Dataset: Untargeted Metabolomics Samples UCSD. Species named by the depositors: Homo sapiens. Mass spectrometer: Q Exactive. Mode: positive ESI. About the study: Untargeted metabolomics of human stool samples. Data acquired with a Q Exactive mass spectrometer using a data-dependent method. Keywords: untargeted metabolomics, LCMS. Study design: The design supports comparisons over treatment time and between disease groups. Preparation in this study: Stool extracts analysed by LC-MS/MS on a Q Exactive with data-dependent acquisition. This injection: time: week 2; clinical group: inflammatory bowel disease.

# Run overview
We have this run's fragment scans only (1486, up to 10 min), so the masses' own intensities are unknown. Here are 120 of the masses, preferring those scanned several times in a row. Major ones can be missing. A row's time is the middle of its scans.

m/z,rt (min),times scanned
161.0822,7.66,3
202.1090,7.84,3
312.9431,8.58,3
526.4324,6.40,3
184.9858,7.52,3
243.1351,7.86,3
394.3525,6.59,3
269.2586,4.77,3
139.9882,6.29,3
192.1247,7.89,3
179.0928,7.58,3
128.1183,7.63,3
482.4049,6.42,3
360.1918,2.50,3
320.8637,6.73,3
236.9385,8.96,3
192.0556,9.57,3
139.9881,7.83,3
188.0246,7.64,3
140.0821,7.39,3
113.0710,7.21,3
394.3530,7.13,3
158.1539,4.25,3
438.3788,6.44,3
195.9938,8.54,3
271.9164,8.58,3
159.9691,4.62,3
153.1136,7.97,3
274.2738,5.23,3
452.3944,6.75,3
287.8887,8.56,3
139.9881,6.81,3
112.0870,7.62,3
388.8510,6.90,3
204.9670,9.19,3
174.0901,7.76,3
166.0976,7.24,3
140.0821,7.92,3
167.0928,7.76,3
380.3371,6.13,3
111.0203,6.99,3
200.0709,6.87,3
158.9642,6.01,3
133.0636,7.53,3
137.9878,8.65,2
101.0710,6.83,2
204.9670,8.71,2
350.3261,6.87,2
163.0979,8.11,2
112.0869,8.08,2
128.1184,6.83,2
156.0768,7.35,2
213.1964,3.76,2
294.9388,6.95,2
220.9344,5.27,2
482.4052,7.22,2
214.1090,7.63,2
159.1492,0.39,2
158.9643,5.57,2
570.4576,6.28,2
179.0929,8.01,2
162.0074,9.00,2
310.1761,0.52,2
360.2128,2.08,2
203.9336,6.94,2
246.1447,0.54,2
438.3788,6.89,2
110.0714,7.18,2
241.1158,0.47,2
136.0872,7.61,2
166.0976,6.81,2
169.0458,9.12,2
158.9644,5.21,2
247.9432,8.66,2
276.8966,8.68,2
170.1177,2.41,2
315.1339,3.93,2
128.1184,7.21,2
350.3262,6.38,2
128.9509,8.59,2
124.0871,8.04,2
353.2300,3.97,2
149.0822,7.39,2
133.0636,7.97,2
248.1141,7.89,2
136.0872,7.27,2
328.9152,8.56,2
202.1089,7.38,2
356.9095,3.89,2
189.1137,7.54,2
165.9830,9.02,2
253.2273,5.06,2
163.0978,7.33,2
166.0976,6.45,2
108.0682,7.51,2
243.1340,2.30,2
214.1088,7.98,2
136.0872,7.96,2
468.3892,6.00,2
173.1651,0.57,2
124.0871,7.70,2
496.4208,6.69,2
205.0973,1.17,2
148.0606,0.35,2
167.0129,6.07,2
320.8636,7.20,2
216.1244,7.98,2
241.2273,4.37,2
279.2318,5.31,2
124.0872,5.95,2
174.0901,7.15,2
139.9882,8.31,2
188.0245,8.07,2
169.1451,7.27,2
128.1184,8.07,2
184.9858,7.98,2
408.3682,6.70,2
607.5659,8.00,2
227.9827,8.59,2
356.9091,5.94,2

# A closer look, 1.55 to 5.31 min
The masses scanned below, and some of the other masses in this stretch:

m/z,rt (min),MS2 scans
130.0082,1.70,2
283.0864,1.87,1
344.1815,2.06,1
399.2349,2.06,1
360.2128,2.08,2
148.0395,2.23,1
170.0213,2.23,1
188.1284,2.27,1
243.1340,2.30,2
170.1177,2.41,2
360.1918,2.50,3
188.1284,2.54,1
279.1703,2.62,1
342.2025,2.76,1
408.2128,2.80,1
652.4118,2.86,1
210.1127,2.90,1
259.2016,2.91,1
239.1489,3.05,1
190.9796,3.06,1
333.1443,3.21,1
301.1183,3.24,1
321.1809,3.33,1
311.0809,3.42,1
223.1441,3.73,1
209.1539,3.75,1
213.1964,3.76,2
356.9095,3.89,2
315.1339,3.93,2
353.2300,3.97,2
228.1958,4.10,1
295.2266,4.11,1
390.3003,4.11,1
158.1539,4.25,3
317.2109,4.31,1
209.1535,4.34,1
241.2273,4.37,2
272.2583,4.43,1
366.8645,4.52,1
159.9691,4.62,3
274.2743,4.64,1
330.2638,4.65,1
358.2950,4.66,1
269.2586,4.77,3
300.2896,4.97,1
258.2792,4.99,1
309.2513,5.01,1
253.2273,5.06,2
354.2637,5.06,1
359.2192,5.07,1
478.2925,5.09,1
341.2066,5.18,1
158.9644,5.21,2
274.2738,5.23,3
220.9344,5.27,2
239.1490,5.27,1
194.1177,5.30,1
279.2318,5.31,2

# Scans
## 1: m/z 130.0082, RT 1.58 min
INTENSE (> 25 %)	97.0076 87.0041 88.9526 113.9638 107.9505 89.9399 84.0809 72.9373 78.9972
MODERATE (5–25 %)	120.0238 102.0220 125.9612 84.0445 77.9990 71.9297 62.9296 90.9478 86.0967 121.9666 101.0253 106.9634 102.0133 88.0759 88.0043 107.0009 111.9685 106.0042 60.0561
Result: Not annotated.

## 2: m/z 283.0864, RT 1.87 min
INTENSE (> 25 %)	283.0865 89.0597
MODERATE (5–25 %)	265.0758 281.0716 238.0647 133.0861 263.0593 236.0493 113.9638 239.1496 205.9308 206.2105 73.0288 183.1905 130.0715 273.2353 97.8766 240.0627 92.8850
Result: Mass differences fit H2O to 265.0758, CH3NO to 238.0647. Small ions: 133.0861 C6H13O3+, 89.0597 C4H9O2+, 73.0288 C3H5O2+. Often a marker: 133.0861 (polyethylene glycol unit), 89.0597 (polyethylene glycol unit); isomers are possible. Candidate ion formulas, none certain: C11H15N4O3S+, score 0.33.

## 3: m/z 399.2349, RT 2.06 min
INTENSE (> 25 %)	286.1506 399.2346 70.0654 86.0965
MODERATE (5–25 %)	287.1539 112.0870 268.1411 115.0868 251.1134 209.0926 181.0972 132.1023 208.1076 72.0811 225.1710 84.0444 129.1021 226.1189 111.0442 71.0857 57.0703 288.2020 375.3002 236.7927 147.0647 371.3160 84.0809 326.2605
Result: Small ions: 132.1023 C6H14NO2+, 129.1021 C6H13N2O+, 115.0868 C5H11N2O+, 112.0870 C5H10N3+, 111.0442 C6H7O2+, 86.0965 C5H12N+, 84.0809 C5H10N+, 84.0444 C4H6NO+, 72.0811 C4H10N+, 71.0857 C5H11+, 70.0654 C4H8N+, 57.0703 C4H9+. Often a marker: 86.0965 (leucine or isoleucine immonium), 70.0654 (proline immonium); isomers are possible. Candidate ion formulas, none certain: C17H31N6O5+, score 0.25.

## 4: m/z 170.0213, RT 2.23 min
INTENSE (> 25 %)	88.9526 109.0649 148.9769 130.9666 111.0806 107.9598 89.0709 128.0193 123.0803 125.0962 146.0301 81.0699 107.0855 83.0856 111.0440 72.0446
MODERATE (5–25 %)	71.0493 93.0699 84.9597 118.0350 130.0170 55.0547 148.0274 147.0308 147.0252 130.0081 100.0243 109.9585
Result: Mass differences fit H3PO4 to 72.0446. Small ions: 72.0446 C3H6NO+.

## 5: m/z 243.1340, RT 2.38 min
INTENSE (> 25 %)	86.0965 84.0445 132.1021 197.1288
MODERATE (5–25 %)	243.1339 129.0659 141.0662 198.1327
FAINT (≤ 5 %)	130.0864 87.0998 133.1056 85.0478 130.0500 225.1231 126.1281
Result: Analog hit: Pyroglutamylvaline | CC(C)C(NC(=O)C1CCC(=O)N1)C(=O)O | [M+H]+ | delta +14.0157 | +CH2. Formula C11H18N2O4, [M+H]+. Suggests one more CH2 (methylated form or homolog). Treat the relationship as a lead only.
Peak formulas, by exact mass: m/z 243.1339 C11H19N2O4+ precursor; m/z 225.1231 C11H17N2O3+ loss of H2O; m/z 197.1288 C10H17N2O2+ loss of CH2O2; m/z 132.1021 C6H14NO2+; m/z 130.0864 C6H12NO2+; m/z 129.0659 C5H9N2O2+; m/z 86.0965 C5H12N+; m/z 84.0445 C4H6NO+

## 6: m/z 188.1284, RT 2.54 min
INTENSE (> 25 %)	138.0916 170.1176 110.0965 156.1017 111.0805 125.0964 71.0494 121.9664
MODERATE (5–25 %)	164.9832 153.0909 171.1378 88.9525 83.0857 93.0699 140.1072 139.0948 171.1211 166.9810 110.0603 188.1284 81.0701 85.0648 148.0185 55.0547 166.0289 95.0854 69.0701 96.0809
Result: Ion C9H18NO3+, likely [M+H]+ of C9H17NO3; structure open. Confidence 0.92.
Peak formulas, by exact mass: m/z 188.1284 C9H18NO3+ precursor; m/z 170.1176 C9H16NO2+ loss of H2O; m/z 156.1017 C8H14NO2+ loss of CH4O; m/z 153.0909 C9H13O2+ loss of H2O + NH3; m/z 140.1072 C8H14NO+ loss of CH4O2; m/z 138.0916 C8H12NO+; m/z 125.0964 C8H13O+ loss of CH5NO2; m/z 111.0805 C7H11O+ loss of C2H7NO2; m/z 110.0965 C7H12N+ loss of C2H6O3; m/z 110.0603 C6H8NO+; m/z 96.0809 C6H10N+ loss of C3H8O3; m/z 95.0854 C7H11+ loss of C2H7NO3; m/z 93.0699 C7H9+; m/z 85.0648 C5H9O+; m/z 83.0857 C6H11+; m/z 81.0701 C6H9+; m/z 71.0494 C4H7O+; m/z 69.0701 C5H9+; m/z 55.0547 C4H7+

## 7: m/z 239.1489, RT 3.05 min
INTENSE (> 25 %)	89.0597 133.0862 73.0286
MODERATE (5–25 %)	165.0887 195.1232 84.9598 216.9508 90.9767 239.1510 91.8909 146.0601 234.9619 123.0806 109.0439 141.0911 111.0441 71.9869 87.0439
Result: Ion C10H23O6+, likely [M+H]+ of C10H22O6; structure open. Confidence 0.95.
Peak formulas, by exact mass: m/z 239.1510 C10H23O6+ precursor; m/z 195.1232 C8H19O5+ loss of C2H4O; m/z 141.0911 C8H13O2+; m/z 133.0862 C6H13O3+; m/z 123.0806 C8H11O+; m/z 111.0441 C6H7O2+; m/z 89.0597 C4H9O2+; m/z 87.0439 C4H7O2+; m/z 73.0286 C3H5O2+
Ranked candidates for C10H22O6 [M+H]+: 44% pentaethylene glycol, OCCOCCOCCOCCOCCO; 56% something else

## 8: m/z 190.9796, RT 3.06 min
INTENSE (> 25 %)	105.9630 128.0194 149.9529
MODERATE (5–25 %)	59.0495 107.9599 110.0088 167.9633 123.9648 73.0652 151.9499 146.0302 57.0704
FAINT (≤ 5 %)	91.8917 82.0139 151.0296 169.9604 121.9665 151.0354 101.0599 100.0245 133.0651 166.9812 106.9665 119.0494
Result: No confident match or formula.

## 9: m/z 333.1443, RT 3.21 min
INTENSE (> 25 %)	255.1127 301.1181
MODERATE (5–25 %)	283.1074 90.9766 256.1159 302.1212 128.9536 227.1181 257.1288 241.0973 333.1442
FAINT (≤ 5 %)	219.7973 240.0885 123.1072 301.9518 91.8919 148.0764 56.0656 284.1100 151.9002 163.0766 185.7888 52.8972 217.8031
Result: Ion C17H21N2O5+, likely [M+H]+ of C17H20N2O5; structure open. Confidence 0.95.
Peak formulas, by exact mass: m/z 333.1442 C17H21N2O5+ precursor; m/z 301.1181 C16H17N2O4+ loss of CH4O; m/z 283.1074 C16H15N2O3+; m/z 257.1288 C15H17N2O2+ loss of C2H4O3; m/z 255.1127 C15H15N2O2+ loss of C2H6O3; m/z 241.0973 C14H13N2O2+ loss of C3H8O3; m/z 227.1181 C14H15N2O+; m/z 148.0764 C9H10NO+

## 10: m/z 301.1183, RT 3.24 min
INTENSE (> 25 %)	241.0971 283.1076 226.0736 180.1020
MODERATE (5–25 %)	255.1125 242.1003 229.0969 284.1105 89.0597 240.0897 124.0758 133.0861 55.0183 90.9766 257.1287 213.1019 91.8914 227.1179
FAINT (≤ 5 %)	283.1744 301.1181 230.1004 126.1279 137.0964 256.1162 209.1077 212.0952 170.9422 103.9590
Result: Ion formula C16H17N2O4+; adduct and structure open. Confidence 1.00.
Peak formulas, by exact mass: m/z 301.1181 C16H17N2O4+ precursor; m/z 283.1076 C16H15N2O3+ loss of H2O; m/z 257.1287 C15H17N2O2+ loss of CO2; m/z 255.1125 C15H15N2O2+ loss of CH2O2; m/z 241.0971 C14H13N2O2+ loss of C2H4O2; m/z 229.0969 C13H13N2O2+ loss of C3H4O2; m/z 227.1179 C14H15N2O+ loss of C2H2O3; m/z 226.0736 C13H10N2O2+•; m/z 213.1019 C13H13N2O+ loss of C3H4O3; m/z 180.1020 C10H14NO2+; m/z 124.0758 C7H10NO+; m/z 55.0183 C3H3O+

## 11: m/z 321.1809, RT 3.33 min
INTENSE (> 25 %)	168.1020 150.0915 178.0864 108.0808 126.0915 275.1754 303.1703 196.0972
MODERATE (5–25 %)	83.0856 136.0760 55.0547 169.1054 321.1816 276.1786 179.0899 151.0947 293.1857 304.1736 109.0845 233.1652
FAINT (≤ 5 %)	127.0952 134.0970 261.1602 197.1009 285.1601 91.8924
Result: Ion C17H25N2O4+, likely [M+H]+ of C17H24N2O4; structure open. Confidence 0.92.
Peak formulas, by exact mass: m/z 321.1816 C17H25N2O4+ precursor; m/z 303.1703 C17H23N2O3+ loss of H2O; m/z 293.1857 C16H25N2O3+ loss of CO; m/z 275.1754 C16H23N2O2+ loss of CH2O2; m/z 233.1652 C14H21N2O+ loss of C3H4O3; m/z 196.0972 C10H14NO3+; m/z 178.0864 C10H12NO2+; m/z 168.1020 C9H14NO2+; m/z 150.0915 C9H12NO+; m/z 136.0760 C8H10NO+; m/z 134.0970 C9H12N+; m/z 126.0915 C7H12NO+; m/z 108.0808 C7H10N+; m/z 83.0856 C6H11+; m/z 55.0547 C4H7+

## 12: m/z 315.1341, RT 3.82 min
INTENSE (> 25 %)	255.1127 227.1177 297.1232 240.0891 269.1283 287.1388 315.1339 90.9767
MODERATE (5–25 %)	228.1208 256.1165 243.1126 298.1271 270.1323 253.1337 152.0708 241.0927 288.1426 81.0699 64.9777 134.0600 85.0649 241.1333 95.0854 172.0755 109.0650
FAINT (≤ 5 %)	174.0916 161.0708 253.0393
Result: Ion C17H19N2O4+, likely [M+H]+ of C17H18N2O4; structure open. Confidence 0.95.
Peak formulas, by exact mass: m/z 315.1339 C17H19N2O4+ precursor; m/z 297.1232 C17H17N2O3+ loss of H2O; m/z 287.1388 C16H19N2O3+ loss of CO; m/z 269.1283 C16H17N2O2+ loss of CH2O2; m/z 255.1127 C15H15N2O2+ loss of C2H4O2; m/z 253.1337 C16H17N2O+ loss of CH2O3; m/z 243.1126 C14H15N2O2+ loss of C3H4O2; m/z 241.1333 C15H17N2O+ loss of C2H2O3; m/z 240.0891 C14H12N2O2+•; m/z 227.1177 C14H15N2O+ loss of C3H4O3; m/z 174.0916 C11H12NO+; m/z 172.0755 C11H10NO+; m/z 161.0708 C9H9N2O+; m/z 152.0708 C8H10NO2+; m/z 134.0600 C8H8NO+; m/z 109.0650 C7H9O+; m/z 95.0854 C7H11+; m/z 85.0649 C5H9O+; m/z 81.0699 C6H9+

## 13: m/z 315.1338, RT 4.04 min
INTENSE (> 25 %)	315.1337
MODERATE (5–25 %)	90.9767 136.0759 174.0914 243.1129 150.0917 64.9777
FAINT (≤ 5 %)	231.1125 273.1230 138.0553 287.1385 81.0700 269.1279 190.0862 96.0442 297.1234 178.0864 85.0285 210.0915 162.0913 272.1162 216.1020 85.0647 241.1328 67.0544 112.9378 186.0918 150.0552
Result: Tentative composition C17H19N2O4+. Confidence 0.59.
Peak formulas, by exact mass: m/z 315.1337 C17H19N2O4+ precursor; m/z 297.1234 C17H17N2O3+ loss of H2O; m/z 287.1385 C16H19N2O3+ loss of CO; m/z 273.1230 C15H17N2O3+ loss of C2H2O; m/z 272.1162 C15H16N2O3+•; m/z 269.1279 C16H17N2O2+ loss of CH2O2; m/z 243.1129 C14H15N2O2+ loss of C3H4O2; m/z 241.1328 C15H17N2O+ loss of C2H2O3; m/z 231.1125 C13H15N2O2+ loss of C4H4O2; m/z 216.1020 C13H14NO2+ loss of C4H5NO2; m/z 210.0915 C14H12NO+; m/z 190.0862 C11H12NO2+; m/z 186.0918 C12H12NO+; m/z 178.0864 C10H12NO2+; m/z 174.0914 C11H12NO+; m/z 162.0913 C10H12NO+; m/z 150.0917 C9H12NO+; m/z 150.0552 C8H8NO2+; m/z 138.0553 C7H8NO2+; m/z 136.0759 C8H10NO+; m/z 96.0442 C5H6NO+; m/z 85.0647 C5H9O+; m/z 85.0285 C4H5O2+; m/z 81.0700 C6H9+; m/z 67.0544 C5H7+

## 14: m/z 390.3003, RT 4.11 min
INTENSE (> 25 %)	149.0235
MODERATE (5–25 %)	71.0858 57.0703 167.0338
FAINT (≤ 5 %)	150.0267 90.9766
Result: Tentative composition C24H40NO3+. Confidence 0.52. Likely class: Benzene and substituted derivatives.
Peak formulas, by exact mass: m/z 149.0235 C8H5O3+; m/z 71.0858 C5H11+; m/z 57.0703 C4H9+

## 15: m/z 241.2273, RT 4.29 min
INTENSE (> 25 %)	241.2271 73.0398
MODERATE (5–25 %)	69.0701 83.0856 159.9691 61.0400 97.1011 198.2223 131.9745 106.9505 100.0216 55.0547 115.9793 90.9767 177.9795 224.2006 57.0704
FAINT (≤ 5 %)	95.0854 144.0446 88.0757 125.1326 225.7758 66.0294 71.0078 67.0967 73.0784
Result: Tentative composition C14H29N2O+. Confidence 0.79.
Peak formulas, by exact mass: m/z 241.2271 C14H29N2O+ precursor; m/z 224.2006 C14H26NO+ loss of NH3; m/z 198.2223 C13H28N+ loss of HNCO; m/z 125.1326 C9H17+; m/z 97.1011 C7H13+; m/z 95.0854 C7H11+; m/z 88.0757 C4H10NO+; m/z 83.0856 C6H11+; m/z 73.0398 C2H5N2O+; m/z 69.0701 C5H9+; m/z 57.0704 C4H9+; m/z 55.0547 C4H7+

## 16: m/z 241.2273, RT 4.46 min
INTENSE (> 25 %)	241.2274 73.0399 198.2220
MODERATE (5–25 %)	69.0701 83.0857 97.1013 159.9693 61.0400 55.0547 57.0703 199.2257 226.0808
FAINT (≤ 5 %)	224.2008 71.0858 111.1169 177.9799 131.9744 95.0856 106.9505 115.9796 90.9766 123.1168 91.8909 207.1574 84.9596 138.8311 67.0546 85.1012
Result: Ion C14H29N2O+, likely [M+H]+ of C14H28N2O; structure open. Confidence 0.90.
Peak formulas, by exact mass: m/z 241.2274 C14H29N2O+ precursor; m/z 224.2008 C14H26NO+ loss of NH3; m/z 198.2220 C13H28N+ loss of HNCO; m/z 111.1169 C8H15+; m/z 97.1013 C7H13+; m/z 95.0856 C7H11+; m/z 83.0857 C6H11+; m/z 73.0399 C2H5N2O+; m/z 71.0858 C5H11+; m/z 69.0701 C5H9+; m/z 57.0703 C4H9+; m/z 55.0547 C4H7+
Ranked candidates for C14H28N2O [M+H]+: 8% 5,5-dipentyl-1,3-diazinan-2-one, CCCCCC1(CCCCC)CNC(=O)NC1; 8% 4-undecylimidazolidin-2-one, CCCCCCCCCCCC1CNC(=O)N1; 84% something else

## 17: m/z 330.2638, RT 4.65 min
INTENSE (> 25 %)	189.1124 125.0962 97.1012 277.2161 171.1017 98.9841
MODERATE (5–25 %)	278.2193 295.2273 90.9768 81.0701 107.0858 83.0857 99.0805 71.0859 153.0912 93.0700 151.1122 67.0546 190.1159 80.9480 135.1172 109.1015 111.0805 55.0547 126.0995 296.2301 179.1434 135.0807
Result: Ion C18H36NO4+, likely [M+NH4]+ of C18H32O4; structure open. Confidence 0.96. Likely class: Fatty Acyls.
Peak formulas, by exact mass: m/z 295.2273 C18H31O3+ loss of H2O + NH3; m/z 277.2161 C18H29O2+ loss of 2 H2O + NH3; m/z 189.1124 C9H17O4+; m/z 179.1434 C12H19O+; m/z 171.1017 C9H15O3+; m/z 153.0912 C9H13O2+; m/z 151.1122 C10H15O+; m/z 135.1172 C10H15+; m/z 135.0807 C9H11O+; m/z 125.0962 C8H13O+; m/z 111.0805 C7H11O+; m/z 109.1015 C8H13+; m/z 107.0858 C8H11+; m/z 99.0805 C6H11O+; m/z 97.1012 C7H13+; m/z 93.0700 C7H9+; m/z 83.0857 C6H11+; m/z 81.0701 C6H9+; m/z 71.0859 C5H11+; m/z 67.0546 C5H7+; m/z 55.0547 C4H7+

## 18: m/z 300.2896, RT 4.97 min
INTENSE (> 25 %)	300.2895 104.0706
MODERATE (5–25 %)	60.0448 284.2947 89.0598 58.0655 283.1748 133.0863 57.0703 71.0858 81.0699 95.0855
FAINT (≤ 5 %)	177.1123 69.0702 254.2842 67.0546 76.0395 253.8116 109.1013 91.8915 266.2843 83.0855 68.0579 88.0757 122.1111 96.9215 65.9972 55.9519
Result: Ion formula C18H38NO2+; adduct and structure open. Confidence 1.00.
Peak formulas, by exact mass: m/z 300.2895 C18H38NO2+ precursor; m/z 254.2842 C17H36N+ loss of CH2O2; m/z 109.1013 C8H13+; m/z 104.0706 C4H10NO2+; m/z 95.0855 C7H11+; m/z 88.0757 C4H10NO+; m/z 83.0855 C6H11+; m/z 81.0699 C6H9+; m/z 76.0395 C2H6NO2+; m/z 71.0858 C5H11+; m/z 69.0702 C5H9+; m/z 67.0546 C5H7+; m/z 60.0448 C2H6NO+; m/z 58.0655 C3H8N+; m/z 57.0703 C4H9+

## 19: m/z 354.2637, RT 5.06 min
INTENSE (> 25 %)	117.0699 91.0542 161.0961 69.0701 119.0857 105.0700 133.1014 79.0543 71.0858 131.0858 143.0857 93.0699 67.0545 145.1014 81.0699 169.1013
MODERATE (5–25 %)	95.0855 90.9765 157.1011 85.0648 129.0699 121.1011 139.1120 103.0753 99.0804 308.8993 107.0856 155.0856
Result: Ion formula C20H36NO4+; adduct and structure open. Confidence 1.00.
Peak formulas, by exact mass: m/z 169.1013 C13H13+; m/z 161.0961 C11H13O+; m/z 157.1011 C12H13+; m/z 155.0856 C12H11+; m/z 145.1014 C11H13+; m/z 143.0857 C11H11+; m/z 139.1120 C9H15O+; m/z 133.1014 C10H13+; m/z 131.0858 C10H11+; m/z 129.0699 C10H9+; m/z 121.1011 C9H13+; m/z 119.0857 C9H11+; m/z 117.0699 C9H9+; m/z 107.0856 C8H11+; m/z 105.0700 C8H9+; m/z 103.0753 C5H11O2+; m/z 99.0804 C6H11O+; m/z 95.0855 C7H11+; m/z 93.0699 C7H9+; m/z 91.0542 C7H7+; m/z 85.0648 C5H9O+; m/z 81.0699 C6H9+; m/z 79.0543 C6H7+; m/z 71.0858 C5H11+; m/z 69.0701 C5H9+; m/z 67.0545 C5H7+
Ranked candidates for C20H32O4 [M+NH4]+: 6% Prostaglandin A1, CCCCCC(O)C=CC1C=CC(=O)C1CCCCCCC(=O)O; 94% something else

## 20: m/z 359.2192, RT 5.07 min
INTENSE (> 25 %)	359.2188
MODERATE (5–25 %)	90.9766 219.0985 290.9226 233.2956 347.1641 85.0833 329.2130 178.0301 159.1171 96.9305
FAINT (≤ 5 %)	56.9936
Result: Tentative composition C20H32NaO4+.

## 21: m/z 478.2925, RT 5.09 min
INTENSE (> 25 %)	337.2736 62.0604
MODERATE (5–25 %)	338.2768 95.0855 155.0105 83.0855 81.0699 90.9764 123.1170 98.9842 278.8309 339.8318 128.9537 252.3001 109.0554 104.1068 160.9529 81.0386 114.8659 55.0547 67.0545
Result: lysophosphatidylethanolamine; LPE 18:2; C23H44NO7P; [M+H]+.
Peak formulas, by exact mass: m/z 337.2736 C21H37O3+; m/z 155.0105 C3H8O5P+; m/z 123.1170 C9H15+; m/z 98.9842 H4O4P+; m/z 95.0855 C7H11+; m/z 83.0855 C6H11+; m/z 81.0699 C6H9+; m/z 67.0545 C5H7+; m/z 62.0604 C2H8NO+; m/z 55.0547 C4H7+

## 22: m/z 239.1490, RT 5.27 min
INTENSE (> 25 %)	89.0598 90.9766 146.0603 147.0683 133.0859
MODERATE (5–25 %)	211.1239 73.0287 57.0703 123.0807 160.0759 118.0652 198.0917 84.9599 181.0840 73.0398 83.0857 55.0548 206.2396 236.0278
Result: [M+H]+ of C10H22O6; best candidate, uncertain: pentaethylene glycol, OCCOCCOCCOCCOCCO.

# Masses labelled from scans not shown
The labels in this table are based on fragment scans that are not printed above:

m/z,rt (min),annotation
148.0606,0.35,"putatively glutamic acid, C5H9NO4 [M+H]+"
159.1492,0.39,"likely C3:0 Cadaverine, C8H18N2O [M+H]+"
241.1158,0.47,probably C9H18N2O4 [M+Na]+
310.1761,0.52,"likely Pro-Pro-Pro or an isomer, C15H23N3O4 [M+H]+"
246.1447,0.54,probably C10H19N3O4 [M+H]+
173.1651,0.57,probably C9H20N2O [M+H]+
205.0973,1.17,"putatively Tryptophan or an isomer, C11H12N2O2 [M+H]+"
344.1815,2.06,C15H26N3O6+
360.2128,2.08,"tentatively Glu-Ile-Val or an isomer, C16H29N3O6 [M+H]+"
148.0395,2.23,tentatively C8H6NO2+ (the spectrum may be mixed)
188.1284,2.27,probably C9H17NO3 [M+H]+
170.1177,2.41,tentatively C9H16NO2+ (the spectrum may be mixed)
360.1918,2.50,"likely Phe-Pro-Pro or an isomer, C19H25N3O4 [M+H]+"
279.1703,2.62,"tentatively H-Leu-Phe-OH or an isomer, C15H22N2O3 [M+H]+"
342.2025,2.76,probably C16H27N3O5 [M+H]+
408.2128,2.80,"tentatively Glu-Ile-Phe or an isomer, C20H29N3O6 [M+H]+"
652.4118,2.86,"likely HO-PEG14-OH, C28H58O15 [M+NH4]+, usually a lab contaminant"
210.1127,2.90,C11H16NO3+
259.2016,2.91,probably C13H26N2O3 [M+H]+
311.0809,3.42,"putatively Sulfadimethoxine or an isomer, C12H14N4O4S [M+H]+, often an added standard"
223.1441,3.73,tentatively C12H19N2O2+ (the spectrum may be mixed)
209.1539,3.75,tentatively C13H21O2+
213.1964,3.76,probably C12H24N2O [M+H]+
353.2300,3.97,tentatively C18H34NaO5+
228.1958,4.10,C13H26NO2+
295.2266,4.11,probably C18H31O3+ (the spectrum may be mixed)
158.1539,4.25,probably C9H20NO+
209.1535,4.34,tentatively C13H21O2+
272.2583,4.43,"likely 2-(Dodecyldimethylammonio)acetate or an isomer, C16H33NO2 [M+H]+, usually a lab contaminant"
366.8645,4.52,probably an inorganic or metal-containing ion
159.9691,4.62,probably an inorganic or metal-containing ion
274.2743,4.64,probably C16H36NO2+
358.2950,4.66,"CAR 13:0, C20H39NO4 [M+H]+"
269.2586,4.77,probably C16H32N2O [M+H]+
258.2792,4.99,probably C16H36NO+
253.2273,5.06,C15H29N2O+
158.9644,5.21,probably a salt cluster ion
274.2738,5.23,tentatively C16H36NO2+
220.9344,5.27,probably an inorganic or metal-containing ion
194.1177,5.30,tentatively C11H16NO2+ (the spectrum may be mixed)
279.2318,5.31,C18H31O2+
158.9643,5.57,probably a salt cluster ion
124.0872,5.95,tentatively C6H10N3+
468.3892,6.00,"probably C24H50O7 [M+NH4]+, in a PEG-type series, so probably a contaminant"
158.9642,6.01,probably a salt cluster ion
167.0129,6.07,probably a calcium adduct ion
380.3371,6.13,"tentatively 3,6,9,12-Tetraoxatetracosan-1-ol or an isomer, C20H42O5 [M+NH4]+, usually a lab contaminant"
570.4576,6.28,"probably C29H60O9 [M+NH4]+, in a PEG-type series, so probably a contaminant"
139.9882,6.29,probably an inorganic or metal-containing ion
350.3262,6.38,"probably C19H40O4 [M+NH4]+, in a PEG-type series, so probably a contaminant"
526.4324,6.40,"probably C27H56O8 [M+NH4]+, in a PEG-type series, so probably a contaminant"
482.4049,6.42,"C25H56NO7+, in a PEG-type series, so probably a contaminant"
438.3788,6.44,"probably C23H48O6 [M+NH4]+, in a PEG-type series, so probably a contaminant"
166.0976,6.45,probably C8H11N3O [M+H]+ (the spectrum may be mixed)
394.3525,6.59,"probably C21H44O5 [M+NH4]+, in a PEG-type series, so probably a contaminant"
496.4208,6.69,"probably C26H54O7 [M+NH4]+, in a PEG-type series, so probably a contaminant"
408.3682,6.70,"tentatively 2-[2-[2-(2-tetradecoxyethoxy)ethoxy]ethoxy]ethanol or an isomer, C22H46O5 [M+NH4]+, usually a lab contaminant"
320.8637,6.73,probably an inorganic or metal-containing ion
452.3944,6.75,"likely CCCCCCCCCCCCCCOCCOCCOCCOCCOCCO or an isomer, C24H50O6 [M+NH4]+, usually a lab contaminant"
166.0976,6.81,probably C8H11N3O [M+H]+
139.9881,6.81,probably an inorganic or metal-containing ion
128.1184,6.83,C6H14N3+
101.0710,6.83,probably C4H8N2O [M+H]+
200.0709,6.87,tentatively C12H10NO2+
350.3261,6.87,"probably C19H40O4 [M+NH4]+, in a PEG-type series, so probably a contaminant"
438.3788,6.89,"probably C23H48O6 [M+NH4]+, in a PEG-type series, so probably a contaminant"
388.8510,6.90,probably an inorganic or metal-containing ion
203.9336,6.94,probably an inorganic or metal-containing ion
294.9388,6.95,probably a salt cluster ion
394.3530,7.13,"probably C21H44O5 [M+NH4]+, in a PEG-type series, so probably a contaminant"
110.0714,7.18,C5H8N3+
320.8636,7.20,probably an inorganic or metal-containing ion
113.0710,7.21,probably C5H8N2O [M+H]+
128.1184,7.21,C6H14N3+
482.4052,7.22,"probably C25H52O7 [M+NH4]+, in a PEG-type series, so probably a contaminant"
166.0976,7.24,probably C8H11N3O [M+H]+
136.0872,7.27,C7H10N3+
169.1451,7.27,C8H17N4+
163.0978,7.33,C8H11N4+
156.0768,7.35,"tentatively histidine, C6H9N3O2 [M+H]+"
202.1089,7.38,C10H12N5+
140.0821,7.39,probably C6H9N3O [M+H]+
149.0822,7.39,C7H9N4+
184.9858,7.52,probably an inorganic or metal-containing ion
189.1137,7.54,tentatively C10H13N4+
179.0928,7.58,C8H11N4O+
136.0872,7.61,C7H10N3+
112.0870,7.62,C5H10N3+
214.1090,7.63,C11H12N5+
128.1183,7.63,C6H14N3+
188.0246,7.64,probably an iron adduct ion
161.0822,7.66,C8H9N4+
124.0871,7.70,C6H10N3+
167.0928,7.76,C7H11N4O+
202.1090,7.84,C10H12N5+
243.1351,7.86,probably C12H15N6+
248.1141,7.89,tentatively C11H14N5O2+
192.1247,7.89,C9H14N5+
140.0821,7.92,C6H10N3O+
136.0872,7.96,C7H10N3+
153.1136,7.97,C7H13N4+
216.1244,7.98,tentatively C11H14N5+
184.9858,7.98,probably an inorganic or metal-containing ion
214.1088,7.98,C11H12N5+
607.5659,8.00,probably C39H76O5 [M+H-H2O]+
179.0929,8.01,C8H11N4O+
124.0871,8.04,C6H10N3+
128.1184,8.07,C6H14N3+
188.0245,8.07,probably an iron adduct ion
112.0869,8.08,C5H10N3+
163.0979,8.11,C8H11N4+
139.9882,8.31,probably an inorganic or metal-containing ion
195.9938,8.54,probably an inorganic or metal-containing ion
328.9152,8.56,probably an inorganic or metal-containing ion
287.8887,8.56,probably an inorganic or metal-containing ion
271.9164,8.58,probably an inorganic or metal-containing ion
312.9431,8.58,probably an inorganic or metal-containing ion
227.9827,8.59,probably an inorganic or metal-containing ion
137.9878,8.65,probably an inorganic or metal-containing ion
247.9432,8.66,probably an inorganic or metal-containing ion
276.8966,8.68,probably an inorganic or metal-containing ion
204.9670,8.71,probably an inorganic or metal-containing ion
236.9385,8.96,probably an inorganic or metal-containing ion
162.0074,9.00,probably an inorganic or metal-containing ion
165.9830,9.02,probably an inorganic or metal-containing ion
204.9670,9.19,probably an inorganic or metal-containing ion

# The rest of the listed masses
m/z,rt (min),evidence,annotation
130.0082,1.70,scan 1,unassigned
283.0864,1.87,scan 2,unassigned
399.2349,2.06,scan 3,unassigned
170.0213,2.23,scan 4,unassigned
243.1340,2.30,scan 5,probably C11H18N2O4 [M+H]+
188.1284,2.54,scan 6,probably C9H17NO3 [M+H]+
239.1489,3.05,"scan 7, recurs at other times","probably C10H22O6 [M+H]+ (perhaps background, or a peak's tail)"
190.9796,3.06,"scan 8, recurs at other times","unassigned (perhaps background, or a peak's tail)"
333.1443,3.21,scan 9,probably C17H20N2O5 [M+H]+
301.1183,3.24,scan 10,C16H17N2O4+
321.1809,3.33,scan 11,probably C17H24N2O4 [M+H]+
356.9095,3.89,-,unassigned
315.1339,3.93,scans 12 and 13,probably C17H18N2O4 [M+H]+
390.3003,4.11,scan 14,tentatively C24H40NO3+
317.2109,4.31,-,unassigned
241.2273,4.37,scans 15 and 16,probably C14H28N2O [M+H]+
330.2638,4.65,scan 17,probably C18H32O4 [M+NH4]+
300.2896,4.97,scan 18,C18H38NO2+
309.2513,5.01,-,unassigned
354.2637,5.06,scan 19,C20H36NO4+
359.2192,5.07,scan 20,tentatively C20H32NaO4+
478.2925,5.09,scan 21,"LPE 18:2, C23H44NO7P [M+H]+"
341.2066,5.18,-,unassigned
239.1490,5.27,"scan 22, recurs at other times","tentatively pentaethylene glycol, C10H22O6 [M+H]+, usually a lab contaminant (perhaps background, or a peak's tail)"
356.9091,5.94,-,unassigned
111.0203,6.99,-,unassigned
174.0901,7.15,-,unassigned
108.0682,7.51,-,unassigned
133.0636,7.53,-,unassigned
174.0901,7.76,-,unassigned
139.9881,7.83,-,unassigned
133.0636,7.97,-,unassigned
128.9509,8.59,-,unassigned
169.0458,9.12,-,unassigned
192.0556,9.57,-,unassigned